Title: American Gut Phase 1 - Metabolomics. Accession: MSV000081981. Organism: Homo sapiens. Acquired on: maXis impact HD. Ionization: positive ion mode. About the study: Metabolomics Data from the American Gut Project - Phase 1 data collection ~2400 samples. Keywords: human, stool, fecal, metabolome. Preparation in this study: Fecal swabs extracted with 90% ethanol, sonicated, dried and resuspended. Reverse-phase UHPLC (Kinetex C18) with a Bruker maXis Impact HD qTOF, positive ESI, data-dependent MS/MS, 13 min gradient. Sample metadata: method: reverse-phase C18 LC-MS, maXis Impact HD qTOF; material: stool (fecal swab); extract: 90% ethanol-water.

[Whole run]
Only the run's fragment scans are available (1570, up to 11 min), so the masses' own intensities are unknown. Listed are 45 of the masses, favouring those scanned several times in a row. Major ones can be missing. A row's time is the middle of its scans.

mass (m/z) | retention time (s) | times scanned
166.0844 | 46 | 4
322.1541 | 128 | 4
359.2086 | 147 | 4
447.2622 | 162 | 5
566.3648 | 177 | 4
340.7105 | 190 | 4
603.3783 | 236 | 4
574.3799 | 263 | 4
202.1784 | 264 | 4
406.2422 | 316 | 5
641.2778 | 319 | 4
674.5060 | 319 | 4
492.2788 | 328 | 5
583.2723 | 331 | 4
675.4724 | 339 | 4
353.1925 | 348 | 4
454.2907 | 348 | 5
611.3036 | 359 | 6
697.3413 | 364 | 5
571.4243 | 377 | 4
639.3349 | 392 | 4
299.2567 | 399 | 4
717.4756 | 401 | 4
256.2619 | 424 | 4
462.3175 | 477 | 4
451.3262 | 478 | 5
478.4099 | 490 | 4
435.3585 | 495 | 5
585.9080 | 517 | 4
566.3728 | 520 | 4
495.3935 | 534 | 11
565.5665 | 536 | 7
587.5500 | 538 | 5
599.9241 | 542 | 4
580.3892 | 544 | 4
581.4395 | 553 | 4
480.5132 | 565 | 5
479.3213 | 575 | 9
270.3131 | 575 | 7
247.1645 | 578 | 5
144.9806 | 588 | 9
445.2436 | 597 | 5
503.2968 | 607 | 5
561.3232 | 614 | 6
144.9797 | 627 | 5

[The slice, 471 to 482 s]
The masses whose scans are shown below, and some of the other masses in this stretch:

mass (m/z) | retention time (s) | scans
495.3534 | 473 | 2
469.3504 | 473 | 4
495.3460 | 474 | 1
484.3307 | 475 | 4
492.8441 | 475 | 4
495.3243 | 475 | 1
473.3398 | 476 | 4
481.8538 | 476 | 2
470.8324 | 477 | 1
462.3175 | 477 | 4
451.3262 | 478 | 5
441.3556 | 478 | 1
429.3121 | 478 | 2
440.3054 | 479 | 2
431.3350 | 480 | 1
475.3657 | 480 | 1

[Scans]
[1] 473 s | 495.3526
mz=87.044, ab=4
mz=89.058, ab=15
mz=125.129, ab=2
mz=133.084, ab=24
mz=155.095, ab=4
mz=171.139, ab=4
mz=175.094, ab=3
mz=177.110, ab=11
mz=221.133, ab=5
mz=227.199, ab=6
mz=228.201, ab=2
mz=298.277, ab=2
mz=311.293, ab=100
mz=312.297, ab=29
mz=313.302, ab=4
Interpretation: Ion formula probably C24H52N2O6P+. This scan alone may not settle the call. Estimated probability 0.73.
Annotated peaks:
  311.293 C20H39O2+
  227.199 C14H27O2+
  221.133 C17H17+
  87.044 C4H7O2+

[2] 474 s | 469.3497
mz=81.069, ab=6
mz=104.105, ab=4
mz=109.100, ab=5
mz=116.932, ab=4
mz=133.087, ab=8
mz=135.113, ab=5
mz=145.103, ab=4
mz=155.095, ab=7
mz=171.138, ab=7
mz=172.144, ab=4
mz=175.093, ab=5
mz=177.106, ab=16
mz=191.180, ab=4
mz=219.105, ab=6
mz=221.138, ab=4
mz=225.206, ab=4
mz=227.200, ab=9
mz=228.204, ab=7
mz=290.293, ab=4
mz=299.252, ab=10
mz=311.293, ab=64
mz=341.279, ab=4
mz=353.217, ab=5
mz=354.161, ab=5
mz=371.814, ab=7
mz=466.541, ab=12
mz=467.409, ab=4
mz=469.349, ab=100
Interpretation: By mass alone: 171.138 C10H19O2+, 109.100 C8H13+.

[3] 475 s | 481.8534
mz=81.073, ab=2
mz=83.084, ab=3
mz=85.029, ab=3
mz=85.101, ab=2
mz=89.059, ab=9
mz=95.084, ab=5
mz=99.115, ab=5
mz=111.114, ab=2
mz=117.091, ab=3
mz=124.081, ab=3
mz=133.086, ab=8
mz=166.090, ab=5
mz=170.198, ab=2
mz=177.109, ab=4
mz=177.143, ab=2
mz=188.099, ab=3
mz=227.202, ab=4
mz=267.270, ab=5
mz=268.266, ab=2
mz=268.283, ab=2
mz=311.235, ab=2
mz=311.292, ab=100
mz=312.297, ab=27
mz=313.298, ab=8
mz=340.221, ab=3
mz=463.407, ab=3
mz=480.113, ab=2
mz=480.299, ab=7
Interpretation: By mass alone: 89.059 C4H9O2+.

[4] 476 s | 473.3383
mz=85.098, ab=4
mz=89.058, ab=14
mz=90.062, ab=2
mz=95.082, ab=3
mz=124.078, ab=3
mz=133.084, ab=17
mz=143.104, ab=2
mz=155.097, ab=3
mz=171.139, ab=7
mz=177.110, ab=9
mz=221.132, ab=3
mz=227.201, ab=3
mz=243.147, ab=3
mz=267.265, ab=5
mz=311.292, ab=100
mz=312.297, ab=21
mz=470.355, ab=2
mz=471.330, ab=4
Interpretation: Tentatively Phylloquinone, CC(=CCC1=C(C)C(=O)c2ccccc2C1=O)CCCC(C)CCCC(C)CCCC(C)C or a related isomer (C31H46O2, [M+Na]+). This scan alone may not settle the call. Estimated probability 0.53.
Annotated peaks:
  311.292 C20H39O2+

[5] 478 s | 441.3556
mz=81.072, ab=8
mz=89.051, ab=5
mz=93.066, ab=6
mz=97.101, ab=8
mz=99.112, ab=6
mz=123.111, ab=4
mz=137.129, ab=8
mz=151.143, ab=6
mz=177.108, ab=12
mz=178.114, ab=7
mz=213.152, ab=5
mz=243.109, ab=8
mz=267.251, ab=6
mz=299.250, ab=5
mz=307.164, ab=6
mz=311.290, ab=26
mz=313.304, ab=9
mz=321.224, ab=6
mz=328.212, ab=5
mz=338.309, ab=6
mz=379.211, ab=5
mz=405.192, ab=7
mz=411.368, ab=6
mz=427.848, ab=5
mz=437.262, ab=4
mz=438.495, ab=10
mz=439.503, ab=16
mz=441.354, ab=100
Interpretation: Ion formula probably C26H49O5+. This scan alone may not settle the call.

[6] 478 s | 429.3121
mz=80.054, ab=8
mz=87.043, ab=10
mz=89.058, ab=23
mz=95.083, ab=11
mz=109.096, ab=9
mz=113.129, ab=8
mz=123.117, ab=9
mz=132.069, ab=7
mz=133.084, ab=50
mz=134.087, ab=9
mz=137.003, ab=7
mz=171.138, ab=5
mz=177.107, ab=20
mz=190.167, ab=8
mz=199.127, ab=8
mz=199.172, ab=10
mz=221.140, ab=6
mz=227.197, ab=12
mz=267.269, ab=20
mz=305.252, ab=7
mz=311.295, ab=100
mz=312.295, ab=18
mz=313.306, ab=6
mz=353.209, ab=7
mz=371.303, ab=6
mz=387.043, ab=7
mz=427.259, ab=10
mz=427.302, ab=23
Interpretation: Ion formula probably C26H41N2O3+. This scan alone may not settle the call.

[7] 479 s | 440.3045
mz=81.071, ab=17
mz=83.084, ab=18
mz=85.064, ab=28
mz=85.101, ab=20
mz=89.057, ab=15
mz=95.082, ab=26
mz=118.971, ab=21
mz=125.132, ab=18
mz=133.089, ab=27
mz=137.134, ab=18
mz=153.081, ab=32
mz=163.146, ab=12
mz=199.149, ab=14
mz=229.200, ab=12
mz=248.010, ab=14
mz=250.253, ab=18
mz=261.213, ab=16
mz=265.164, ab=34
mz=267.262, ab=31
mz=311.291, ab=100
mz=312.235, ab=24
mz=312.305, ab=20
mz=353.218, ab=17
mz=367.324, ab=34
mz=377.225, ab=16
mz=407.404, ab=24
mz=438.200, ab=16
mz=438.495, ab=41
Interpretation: By mass alone: 125.132 C9H17+, 85.101 C6H13+.

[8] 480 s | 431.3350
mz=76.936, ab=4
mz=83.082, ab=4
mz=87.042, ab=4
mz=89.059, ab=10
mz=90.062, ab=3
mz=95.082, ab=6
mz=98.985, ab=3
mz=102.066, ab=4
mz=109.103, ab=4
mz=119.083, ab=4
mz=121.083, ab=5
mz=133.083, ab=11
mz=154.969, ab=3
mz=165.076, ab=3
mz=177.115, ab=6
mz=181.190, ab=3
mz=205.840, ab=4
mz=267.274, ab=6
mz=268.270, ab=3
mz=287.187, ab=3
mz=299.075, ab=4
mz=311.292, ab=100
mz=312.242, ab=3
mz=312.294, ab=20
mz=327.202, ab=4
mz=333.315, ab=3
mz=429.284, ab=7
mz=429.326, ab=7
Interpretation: Ion formula probably C24H47O6+. This scan alone may not settle the call.

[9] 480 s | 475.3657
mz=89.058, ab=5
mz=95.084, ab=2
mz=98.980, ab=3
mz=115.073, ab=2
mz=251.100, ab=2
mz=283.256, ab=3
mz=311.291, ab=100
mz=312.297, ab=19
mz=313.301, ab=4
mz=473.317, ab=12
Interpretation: Ion formula probably C26H51O7+. This scan alone may not settle the call. Much of the strong signal is not assigned to this ion.

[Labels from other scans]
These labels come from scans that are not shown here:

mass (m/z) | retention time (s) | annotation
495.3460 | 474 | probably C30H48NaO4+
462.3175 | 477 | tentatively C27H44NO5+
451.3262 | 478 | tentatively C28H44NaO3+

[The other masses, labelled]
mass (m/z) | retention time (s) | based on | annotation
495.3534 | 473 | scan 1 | tentatively C24H52N2O6P+
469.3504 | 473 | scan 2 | unknown
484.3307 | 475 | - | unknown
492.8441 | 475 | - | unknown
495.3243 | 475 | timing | probably [M+2Na-H]+ of the molecule that gives 473.3398 (tentatively Phylloquinone or an isomer)
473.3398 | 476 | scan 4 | tentatively Phylloquinone or an isomer, C31H46O2 [M+Na]+
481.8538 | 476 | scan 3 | unknown
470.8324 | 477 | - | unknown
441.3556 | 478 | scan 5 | tentatively C26H49O5+
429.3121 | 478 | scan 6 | tentatively C26H41N2O3+
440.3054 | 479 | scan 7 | unknown
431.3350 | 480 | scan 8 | tentatively C24H47O6+
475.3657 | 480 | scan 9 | tentatively C26H51O7+ (the spectrum may be mixed)

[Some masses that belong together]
- At 476 s, 2 masses probably come from one molecule, tentatively Phylloquinone or an isomer (C31H46O2): 473.3398 [M+Na]+ and 495.3243 [M+2Na-H]+.